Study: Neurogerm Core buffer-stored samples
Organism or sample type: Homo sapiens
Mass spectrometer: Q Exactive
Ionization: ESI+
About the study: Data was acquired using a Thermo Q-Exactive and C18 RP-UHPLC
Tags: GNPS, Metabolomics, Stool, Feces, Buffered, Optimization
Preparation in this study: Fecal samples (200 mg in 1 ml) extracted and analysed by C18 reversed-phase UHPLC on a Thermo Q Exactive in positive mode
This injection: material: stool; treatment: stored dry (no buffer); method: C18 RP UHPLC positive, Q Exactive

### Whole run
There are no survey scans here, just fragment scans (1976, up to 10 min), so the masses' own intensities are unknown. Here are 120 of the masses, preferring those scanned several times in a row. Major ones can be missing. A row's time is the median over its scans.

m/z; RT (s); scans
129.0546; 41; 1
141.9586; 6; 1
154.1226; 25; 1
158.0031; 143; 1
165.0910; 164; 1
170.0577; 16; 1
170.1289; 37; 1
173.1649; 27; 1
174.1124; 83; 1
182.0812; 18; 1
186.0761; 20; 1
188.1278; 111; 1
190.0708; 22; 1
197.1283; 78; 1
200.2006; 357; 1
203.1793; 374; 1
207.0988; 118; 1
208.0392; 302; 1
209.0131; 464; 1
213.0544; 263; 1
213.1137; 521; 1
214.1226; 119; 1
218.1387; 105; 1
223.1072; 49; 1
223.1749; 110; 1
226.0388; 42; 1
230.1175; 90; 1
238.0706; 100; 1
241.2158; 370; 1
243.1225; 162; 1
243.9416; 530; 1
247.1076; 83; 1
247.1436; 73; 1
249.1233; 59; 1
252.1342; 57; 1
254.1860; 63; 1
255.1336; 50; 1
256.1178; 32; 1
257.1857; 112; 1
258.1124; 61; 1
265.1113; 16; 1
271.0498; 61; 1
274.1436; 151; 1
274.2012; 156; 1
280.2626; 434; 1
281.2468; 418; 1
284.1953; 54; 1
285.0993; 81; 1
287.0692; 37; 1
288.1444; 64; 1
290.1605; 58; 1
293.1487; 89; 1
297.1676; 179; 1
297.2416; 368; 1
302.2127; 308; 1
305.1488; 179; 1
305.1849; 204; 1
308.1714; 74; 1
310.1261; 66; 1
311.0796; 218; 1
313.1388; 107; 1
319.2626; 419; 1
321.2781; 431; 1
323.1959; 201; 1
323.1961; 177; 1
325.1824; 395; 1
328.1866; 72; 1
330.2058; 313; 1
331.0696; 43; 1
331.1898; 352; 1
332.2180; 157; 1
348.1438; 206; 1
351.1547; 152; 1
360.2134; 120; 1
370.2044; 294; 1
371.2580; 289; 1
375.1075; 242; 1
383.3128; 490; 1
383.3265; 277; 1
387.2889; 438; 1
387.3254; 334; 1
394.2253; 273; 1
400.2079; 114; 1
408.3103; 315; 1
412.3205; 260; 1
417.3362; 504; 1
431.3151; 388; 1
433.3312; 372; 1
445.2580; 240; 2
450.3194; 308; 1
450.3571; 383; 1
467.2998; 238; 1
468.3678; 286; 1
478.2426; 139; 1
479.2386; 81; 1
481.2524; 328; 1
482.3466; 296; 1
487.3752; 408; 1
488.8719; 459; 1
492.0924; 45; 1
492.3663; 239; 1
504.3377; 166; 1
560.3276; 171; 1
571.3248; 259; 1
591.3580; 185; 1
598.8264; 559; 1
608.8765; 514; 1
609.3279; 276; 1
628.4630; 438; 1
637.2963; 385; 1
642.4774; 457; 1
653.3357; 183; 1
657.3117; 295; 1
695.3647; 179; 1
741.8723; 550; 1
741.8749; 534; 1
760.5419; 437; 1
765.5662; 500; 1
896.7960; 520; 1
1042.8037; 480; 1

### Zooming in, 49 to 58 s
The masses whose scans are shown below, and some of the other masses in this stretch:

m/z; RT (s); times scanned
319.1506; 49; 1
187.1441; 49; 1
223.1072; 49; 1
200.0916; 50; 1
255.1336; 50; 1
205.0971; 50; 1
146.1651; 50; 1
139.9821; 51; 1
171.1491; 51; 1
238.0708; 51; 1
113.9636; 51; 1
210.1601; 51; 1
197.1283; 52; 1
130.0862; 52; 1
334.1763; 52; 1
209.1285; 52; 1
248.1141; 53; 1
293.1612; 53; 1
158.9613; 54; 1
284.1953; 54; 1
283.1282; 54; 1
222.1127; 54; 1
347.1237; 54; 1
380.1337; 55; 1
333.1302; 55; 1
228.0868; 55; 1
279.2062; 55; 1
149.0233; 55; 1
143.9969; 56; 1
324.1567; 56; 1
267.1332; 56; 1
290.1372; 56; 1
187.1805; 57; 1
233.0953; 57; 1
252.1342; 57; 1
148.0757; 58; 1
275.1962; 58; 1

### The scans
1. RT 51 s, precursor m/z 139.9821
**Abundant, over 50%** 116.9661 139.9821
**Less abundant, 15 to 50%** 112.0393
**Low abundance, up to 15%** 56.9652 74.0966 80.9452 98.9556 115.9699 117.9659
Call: Reads as inorganic or metal-containing ion. A better scan would help confirm this. Confidence 0.78.

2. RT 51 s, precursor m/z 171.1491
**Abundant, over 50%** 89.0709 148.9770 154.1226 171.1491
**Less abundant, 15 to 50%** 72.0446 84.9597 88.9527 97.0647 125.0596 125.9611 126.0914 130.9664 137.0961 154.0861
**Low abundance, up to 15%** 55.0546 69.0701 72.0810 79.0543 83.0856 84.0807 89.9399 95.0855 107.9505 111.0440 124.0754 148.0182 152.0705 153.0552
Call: C9H19N2O+; most likely C9H18N2O as [M+H]+. No structure assigned. Much of the strong signal is not assigned to this ion.

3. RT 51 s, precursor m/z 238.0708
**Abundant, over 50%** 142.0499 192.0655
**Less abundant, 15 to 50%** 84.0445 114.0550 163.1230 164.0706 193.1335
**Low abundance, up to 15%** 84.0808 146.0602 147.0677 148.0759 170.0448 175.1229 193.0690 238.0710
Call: Tentatively O=C(CN1C(=O)CCC1C(=O)O)c1ccco1 (C11H11NO5, [M+H]+). Confidence 0.65.
Chance of each structure for C11H11NO5 [M+H]+: O=C(CN1C(=O)CCC1C(=O)O)c1ccco1 (65%) | something else (35%)
Fragment ions: 238.0710: C11H12NO5+ (precursor) | 192.0655: C10H10NO3+ loss of CH2O2 | 170.0448: C7H8NO4+ loss of C4H4O | 164.0706: C9H10NO2+ loss of C2H2O3 | 148.0759: C9H10NO+ loss of C2H2O4 | 146.0602: C9H8NO+ loss of C2H4O4 | 142.0499: C6H8NO3+ loss of C5H4O2 | 114.0550: C5H8NO2+ | 84.0445: C4H6NO+

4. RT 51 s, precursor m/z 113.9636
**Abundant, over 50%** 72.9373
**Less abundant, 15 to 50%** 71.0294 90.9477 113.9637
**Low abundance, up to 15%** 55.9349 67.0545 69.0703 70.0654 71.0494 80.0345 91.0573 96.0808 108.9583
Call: Likely iron adduct ion: FeC2H4NO+. Confidence 0.97.

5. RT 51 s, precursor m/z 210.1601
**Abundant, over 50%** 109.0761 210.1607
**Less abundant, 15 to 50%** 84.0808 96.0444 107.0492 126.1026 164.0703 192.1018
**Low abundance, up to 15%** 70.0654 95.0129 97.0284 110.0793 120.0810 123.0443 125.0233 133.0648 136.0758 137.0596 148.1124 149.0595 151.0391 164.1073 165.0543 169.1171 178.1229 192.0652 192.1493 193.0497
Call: C11H20N3O+; most likely C11H19N3O as [M+H]+. No structure assigned. Confidence 0.83.
Fragment ions: 210.1607: C11H20N3O+ (precursor) | 192.1493: C11H18N3+ loss of H2O | 164.1073: C10H14NO+ loss of CH6N2 | 148.1124: C10H14N+ loss of CH6N2O | 136.0758: C8H10NO+ loss of C3H10N2 | 126.1026: C6H12N3+ loss of C5H8O | 120.0810: C8H10N+ loss of C3H10N2O | 109.0761: C6H9N2+ | 107.0492: C7H7O+ | 96.0444: C5H6NO+ | 84.0808: C5H10N+ | 70.0654: C4H8N+

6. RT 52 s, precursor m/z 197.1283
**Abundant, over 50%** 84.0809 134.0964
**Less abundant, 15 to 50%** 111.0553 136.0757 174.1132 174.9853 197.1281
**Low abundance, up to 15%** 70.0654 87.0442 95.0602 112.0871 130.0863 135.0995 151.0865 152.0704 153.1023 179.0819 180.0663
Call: Tentatively alpha-Amino-1H-pyrrole-1-hexanoic acid, NC(CCCCn1cccc1)C(=O)O (C10H16N2O2, [M+H]+). Confidence 0.60. Likely class: Carboxylic acids and derivatives.
Chance of each structure for C10H16N2O2 [M+H]+: alpha-Amino-1H-pyrrole-1-hexanoic acid, NC(CCCCn1cccc1)C(=O)O (60%) | something else (40%)
Fragment ions: 197.1281: C10H17N2O2+ (precursor) | 153.1023: C8H13N2O+ loss of C2H4O | 152.0704: C8H10NO2+ loss of C2H7N | 151.0865: C8H11N2O+ loss of C2H6O | 136.0757: C8H10NO+ loss of C2H7NO | 134.0964: C9H12N+ loss of CH5NO2 | 130.0863: C6H12NO2+ loss of C4H5N | 111.0553: C5H7N2O+ loss of C5H10O | 95.0602: C5H7N2+ | 87.0442: C4H7O2+ | 84.0809: C5H10N+ | 70.0654: C4H8N+

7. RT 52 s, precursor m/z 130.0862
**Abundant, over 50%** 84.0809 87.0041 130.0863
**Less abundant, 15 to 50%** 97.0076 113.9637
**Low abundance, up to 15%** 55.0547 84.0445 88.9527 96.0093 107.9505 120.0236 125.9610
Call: Ion formula C6H12NO2+; adduct and structure open. Confidence 1.00. Likely class: Carboxylic acids and derivatives. Possibly formed in the source.
Fragment ions: 130.0863: C6H12NO2+ (precursor) | 84.0809: C5H10N+ loss of CH2O2 | 84.0445: C4H6NO+ loss of C2H6O | 55.0547: C4H7+ loss of C2H5NO2

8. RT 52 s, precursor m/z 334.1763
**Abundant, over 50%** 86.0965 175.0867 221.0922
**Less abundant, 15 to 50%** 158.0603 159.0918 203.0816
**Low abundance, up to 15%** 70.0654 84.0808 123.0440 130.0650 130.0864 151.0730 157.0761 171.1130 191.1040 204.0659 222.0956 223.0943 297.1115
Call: C17H24N3O4+; most likely C17H23N3O4 as [M+H]+. No structure assigned. Confidence 0.95.
Chance of each structure for C17H23N3O4 [M+H]+: CC(C)CC(N)C(=O)NC(CC1C(=O)Nc2ccccc21)C(=O)O (in silico) (11%) | something else (89%)
Fragment ions: 221.0922: C11H13N2O3+ | 204.0659: C11H10NO3+ | 203.0816: C11H11N2O2+ | 175.0867: C10H11N2O+ | 171.1130: C8H15N2O2+ | 159.0918: C10H11N2+ | 158.0603: C10H8NO+ | 157.0761: C10H9N2+ | 130.0864: C6H12NO2+ | 130.0650: C9H8N+ | 123.0440: C7H7O2+ | 86.0965: C5H12N+ | 84.0808: C5H10N+ | 70.0654: C4H8N+

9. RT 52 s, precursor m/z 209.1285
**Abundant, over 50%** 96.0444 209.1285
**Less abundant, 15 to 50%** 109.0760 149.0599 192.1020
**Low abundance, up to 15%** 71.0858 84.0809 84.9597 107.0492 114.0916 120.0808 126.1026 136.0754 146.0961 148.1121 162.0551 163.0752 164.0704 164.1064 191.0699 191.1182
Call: Ion formula C11H17N2O2+; adduct and structure open. Confidence 0.97.
Fragment ions: 209.1285: C11H17N2O2+ (precursor) | 192.1020: C11H14NO2+ loss of NH3 | 191.1182: C11H15N2O+ loss of H2O | 164.1064: C10H14NO+ loss of CH3NO | 164.0704: C9H10NO2+ loss of C2H7N | 163.0752: C10H11O2+ loss of CH6N2 | 149.0599: C9H9O2+ loss of C2H8N2 | 148.1121: C10H14N+ loss of CH3NO2 | 146.0961: C10H12N+ loss of CH5NO2 | 136.0754: C8H10NO+ loss of C3H7NO | 120.0808: C8H10N+ loss of C3H7NO2 | 114.0916: C6H12NO+ loss of C5H5NO | 109.0760: C6H9N2+ | 107.0492: C7H7O+ | 96.0444: C5H6NO+ | 84.0809: C5H10N+ | 71.0858: C5H11+

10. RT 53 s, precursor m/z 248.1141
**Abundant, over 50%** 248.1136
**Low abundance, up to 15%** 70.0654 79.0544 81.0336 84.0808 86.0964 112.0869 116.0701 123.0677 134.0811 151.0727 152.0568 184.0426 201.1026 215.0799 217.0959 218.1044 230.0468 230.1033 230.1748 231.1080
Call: C11H14N5O2+; most likely C11H13N5O2 as [M+H]+. No structure assigned. Confidence 0.86.
Chance of each structure for C11H13N5O2 [M+H]+: Nc1nc2c(ncn2C2C=CC(CO)C2)c(=O)[nH]1 (28%) | Nc1nc2c(ncn2C2CC=C(CO)C2)c(=O)[nH]1 (10%) | Nc1nc2c(ncn2C(O)C2C=CCC2)c(=O)[nH]1 (8%) | Nc1nc2c(ncn2C2CC=CC2CO)c(=O)[nH]1 (5%) | 2-amino-9-(4-hydroxycyclohex-2-en-1-yl)-1H-purin-6-one, Nc1nc2c(ncn2C2C=CC(O)CC2)c(=O)[nH]1 (3%) | something else (46%)
Fragment ions: 248.1136: C11H14N5O2+ (precursor) | 230.1033: C11H12N5O+ loss of H2O | 218.1044: C10H12N5O+ loss of CH2O | 217.0959: C10H11N5O+• | 215.0799: C10H9N5O+• | 152.0568: C5H6N5O+ loss of C6H8O | 116.0701: C5H10NO2+ | 112.0869: C5H10N3+ | 84.0808: C5H10N+ | 81.0336: C5H5O+ | 79.0544: C6H7+ | 70.0654: C4H8N+

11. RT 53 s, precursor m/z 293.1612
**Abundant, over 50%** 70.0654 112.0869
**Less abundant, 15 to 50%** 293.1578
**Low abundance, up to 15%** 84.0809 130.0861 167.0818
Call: Tentative composition C14H21N4O3+. Confidence 0.58.
Fragment ions: 293.1578: C14H21N4O3+ (precursor) | 167.0818: C8H11N2O2+ | 130.0861: C6H12NO2+ | 112.0869: C5H10N3+ | 84.0809: C5H10N+ | 70.0654: C4H8N+

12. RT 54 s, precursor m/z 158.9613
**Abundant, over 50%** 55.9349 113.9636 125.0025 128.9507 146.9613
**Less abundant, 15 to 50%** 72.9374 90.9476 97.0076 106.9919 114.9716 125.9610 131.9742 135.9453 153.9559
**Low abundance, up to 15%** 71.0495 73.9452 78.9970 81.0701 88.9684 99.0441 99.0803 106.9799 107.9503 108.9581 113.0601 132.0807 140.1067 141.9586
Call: Reads as salt cluster ion. Confidence 0.80.

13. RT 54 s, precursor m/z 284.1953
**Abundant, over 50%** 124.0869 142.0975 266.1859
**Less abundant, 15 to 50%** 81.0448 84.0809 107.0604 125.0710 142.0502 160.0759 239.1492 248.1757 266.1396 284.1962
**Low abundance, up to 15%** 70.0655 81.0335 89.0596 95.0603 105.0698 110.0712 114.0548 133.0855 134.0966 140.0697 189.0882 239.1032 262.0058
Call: C14H26N3O3+; most likely C14H25N3O3 as [M+H]+. No structure assigned. Confidence 0.81.
Chance of each structure for C14H25N3O3 [M+H]+: O=C(CCCCCCCO)NC(CO)Cc1cnc[nH]1 (in silico) (6%) | CCC(O)CCCCC(=O)NC(CO)Cc1cnc[nH]1 (in silico) (5%) | something else (89%)
Fragment ions: 284.1962: C14H26N3O3+ (precursor) | 266.1859: C14H24N3O2+ loss of H2O | 248.1757: C14H22N3O+ loss of 2 H2O | 142.0975: C6H12N3O+ | 142.0502: C6H8NO3+ | 140.0697: C7H10NO2+ | 134.0966: C9H12N+ | 125.0710: C6H9N2O+ | 124.0869: C6H10N3+ | 114.0548: C5H8NO2+ | 110.0712: C5H8N3+ | 107.0604: C6H7N2+ | 105.0698: C8H9+ | 95.0603: C5H7N2+ | 84.0809: C5H10N+ | 81.0448: C4H5N2+ | 81.0335: C5H5O+ | 70.0655: C4H8N+

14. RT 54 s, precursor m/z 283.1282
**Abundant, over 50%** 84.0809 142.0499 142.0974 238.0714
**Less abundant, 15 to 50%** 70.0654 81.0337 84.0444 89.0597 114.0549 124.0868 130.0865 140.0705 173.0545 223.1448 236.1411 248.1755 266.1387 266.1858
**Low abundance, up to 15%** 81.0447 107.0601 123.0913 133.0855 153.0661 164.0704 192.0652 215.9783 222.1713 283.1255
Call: Tentative composition C13H19N2O5+. A better scan would help confirm this. Confidence 0.87.
Fragment ions: 283.1255: C13H19N2O5+ (precursor) | 238.0714: C11H12NO5+ loss of C2H7N | 192.0652: C10H10NO3+ loss of C3H9NO2 | 164.0704: C9H10NO2+ | 153.0661: C7H9N2O2+ | 142.0499: C6H8NO3+ | 140.0705: C7H10NO2+ | 133.0855: C6H13O3+ | 130.0865: C6H12NO2+ | 123.0913: C7H11N2+ | 114.0549: C5H8NO2+ | 107.0601: C6H7N2+ | 89.0597: C4H9O2+ | 84.0809: C5H10N+ | 84.0444: C4H6NO+ | 81.0447: C4H5N2+ | 81.0337: C5H5O+ | 70.0654: C4H8N+

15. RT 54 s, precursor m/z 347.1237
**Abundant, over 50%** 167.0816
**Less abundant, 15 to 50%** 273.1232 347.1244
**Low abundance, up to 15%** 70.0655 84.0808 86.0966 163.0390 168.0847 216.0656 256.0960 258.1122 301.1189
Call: C17H19N2O6+; most likely C17H18N2O6 as [M+H]+. No structure assigned. Confidence 0.95.
Fragment ions: 347.1244: C17H19N2O6+ (precursor) | 301.1189: C16H17N2O4+ loss of CH2O2 | 273.1232: C15H17N2O3+ loss of C2H2O3 | 258.1122: C15H16NO3+ loss of C2H3NO3 | 256.0960: C15H14NO3+ loss of C2H5NO3 | 216.0656: C12H10NO3+ | 167.0816: C8H11N2O2+ | 163.0390: C9H7O3+ | 86.0966: C5H12N+ | 84.0808: C5H10N+ | 70.0655: C4H8N+

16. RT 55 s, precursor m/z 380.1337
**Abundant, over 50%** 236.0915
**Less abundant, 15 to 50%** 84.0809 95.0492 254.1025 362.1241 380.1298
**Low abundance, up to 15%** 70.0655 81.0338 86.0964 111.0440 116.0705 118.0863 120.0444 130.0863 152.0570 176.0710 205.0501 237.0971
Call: Formula only (level 4): ion C18H22NO8+; adduct uncertain.
Fragment ions: 380.1298: C18H22NO8+ (precursor) | 362.1241: C18H20NO7+ loss of H2O | 254.1025: C12H16NO5+ | 236.0915: C12H14NO4+ | 205.0501: C11H9O4+ | 176.0710: C10H10NO2+ | 130.0863: C6H12NO2+ | 120.0444: C7H6NO+ | 118.0863: C5H12NO2+ | 116.0705: C5H10NO2+ | 111.0440: C6H7O2+ | 95.0492: C6H7O+ | 86.0964: C5H12N+ | 84.0809: C5H10N+ | 81.0338: C5H5O+ | 70.0655: C4H8N+

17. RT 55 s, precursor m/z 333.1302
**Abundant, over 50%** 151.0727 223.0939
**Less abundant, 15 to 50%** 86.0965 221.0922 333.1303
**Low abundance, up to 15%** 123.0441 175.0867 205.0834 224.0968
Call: Low-mass fragments fit 123.0441 C7H7O2+, 86.0965 C5H12N+.

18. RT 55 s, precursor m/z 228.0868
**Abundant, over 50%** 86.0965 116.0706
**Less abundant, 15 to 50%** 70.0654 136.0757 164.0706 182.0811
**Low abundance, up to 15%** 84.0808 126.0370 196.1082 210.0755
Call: C10H14NO5+; most likely C10H13NO5 as [M+H]+. No structure assigned. Confidence 0.94. Likely class: Carboxylic acids and derivatives.
Fragment ions: 210.0755: C10H12NO4+ loss of H2O | 182.0811: C9H12NO3+ loss of CH2O2 | 164.0706: C9H10NO2+ loss of CH2O2 + H2O | 136.0757: C8H10NO+ loss of C2H4O4 | 116.0706: C5H10NO2+ | 84.0808: C5H10N+ | 70.0654: C4H8N+

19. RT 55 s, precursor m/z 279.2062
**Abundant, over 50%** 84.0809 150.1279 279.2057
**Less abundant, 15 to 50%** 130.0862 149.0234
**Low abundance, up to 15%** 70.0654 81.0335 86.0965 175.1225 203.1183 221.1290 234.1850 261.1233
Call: Ion formula C16H27N2O2+; adduct and structure open. Confidence 0.99.
Fragment ions: 279.2057: C16H27N2O2+ (precursor) | 234.1850: C15H24NO+ loss of CH3NO | 221.1290: C12H17N2O2+ loss of C4H10 | 175.1225: C11H15N2+ | 150.1279: C10H16N+ | 130.0862: C6H12NO2+ | 86.0965: C5H12N+ | 84.0809: C5H10N+ | 81.0335: C5H5O+ | 70.0654: C4H8N+

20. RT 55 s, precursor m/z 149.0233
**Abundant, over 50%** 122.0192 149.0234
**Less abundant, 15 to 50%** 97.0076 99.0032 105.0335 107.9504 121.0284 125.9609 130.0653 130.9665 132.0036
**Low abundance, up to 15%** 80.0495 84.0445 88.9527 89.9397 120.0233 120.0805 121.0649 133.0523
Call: Losses from the precursor: CO to 121.0284, CO2 to 105.0335. Low-mass fragments fit 84.0445 C4H6NO+.

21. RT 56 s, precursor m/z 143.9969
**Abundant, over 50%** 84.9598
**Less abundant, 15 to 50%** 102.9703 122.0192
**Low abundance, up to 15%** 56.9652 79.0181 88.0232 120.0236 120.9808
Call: Reads as inorganic or metal-containing ion. Confidence 0.80.

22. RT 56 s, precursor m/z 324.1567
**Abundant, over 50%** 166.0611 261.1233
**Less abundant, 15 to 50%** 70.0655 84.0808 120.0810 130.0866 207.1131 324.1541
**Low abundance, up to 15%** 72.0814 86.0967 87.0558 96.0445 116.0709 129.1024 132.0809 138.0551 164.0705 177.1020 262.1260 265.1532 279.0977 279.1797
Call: Tentative composition C12H26N3O5S+. This ion alone may not settle the call. Confidence 0.56.
Fragment ions: 207.1131: C11H15N2O2+ | 177.1020: C10H13N2O+ | 166.0611: C7H8N3O2+ | 164.0705: C9H10NO2+ | 138.0551: C7H8NO2+ | 132.0809: C9H10N+ | 130.0866: C6H12NO2+ | 129.1024: C6H13N2O+ | 120.0810: C8H10N+ | 116.0709: C5H10NO2+ | 96.0445: C5H6NO+ | 87.0558: C3H7N2O+ | 86.0967: C5H12N+ | 84.0808: C5H10N+ | 72.0814: C4H10N+ | 70.0655: C4H8N+

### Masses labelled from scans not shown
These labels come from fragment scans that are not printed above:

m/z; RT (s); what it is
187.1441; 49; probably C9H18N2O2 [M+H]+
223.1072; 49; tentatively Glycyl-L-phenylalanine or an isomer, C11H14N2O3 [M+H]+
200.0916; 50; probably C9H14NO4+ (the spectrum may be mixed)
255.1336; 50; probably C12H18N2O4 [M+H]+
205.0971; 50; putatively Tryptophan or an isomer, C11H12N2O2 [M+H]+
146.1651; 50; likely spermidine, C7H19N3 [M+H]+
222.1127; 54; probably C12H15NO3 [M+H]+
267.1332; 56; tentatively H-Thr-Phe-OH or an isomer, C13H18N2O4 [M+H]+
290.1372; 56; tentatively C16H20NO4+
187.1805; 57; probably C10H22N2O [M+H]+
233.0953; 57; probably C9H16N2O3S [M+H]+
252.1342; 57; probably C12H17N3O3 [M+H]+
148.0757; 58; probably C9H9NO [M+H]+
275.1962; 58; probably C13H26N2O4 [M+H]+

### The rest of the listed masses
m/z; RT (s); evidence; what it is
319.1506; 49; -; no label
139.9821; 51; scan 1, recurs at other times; probably an inorganic or metal-containing ion (perhaps background, or a peak's tail)
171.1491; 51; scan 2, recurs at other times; probably C9H18N2O [M+H]+ (the spectrum may be mixed) (perhaps background, or a peak's tail)
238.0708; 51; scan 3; tentatively O=C(CN1C(=O)CCC1C(=O)O)c1ccco1, C11H11NO5 [M+H]+
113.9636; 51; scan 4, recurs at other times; probably an iron adduct ion (perhaps background, or a peak's tail)
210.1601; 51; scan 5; probably C11H19N3O [M+H]+
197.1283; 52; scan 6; tentatively alpha-Amino-1H-pyrrole-1-hexanoic acid, C10H16N2O2 [M+H]+
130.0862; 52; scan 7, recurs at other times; C6H12NO2+ (perhaps background, or a peak's tail)
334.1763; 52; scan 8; probably C17H23N3O4 [M+H]+
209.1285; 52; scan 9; C11H17N2O2+
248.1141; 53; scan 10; probably C11H13N5O2 [M+H]+
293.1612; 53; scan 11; tentatively C14H21N4O3+
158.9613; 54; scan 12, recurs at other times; probably a salt cluster ion (perhaps background, or a peak's tail)
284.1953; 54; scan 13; probably C14H25N3O3 [M+H]+
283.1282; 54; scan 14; tentatively C13H19N2O5+
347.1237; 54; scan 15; probably C17H18N2O6 [M+H]+
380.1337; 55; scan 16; C18H22NO8+
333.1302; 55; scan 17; no label
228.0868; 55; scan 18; probably C10H13NO5 [M+H]+
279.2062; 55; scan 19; C16H27N2O2+
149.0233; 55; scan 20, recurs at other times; no label (perhaps background, or a peak's tail)
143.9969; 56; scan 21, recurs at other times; probably an inorganic or metal-containing ion (perhaps background, or a peak's tail)
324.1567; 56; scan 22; tentatively C12H26N3O5S+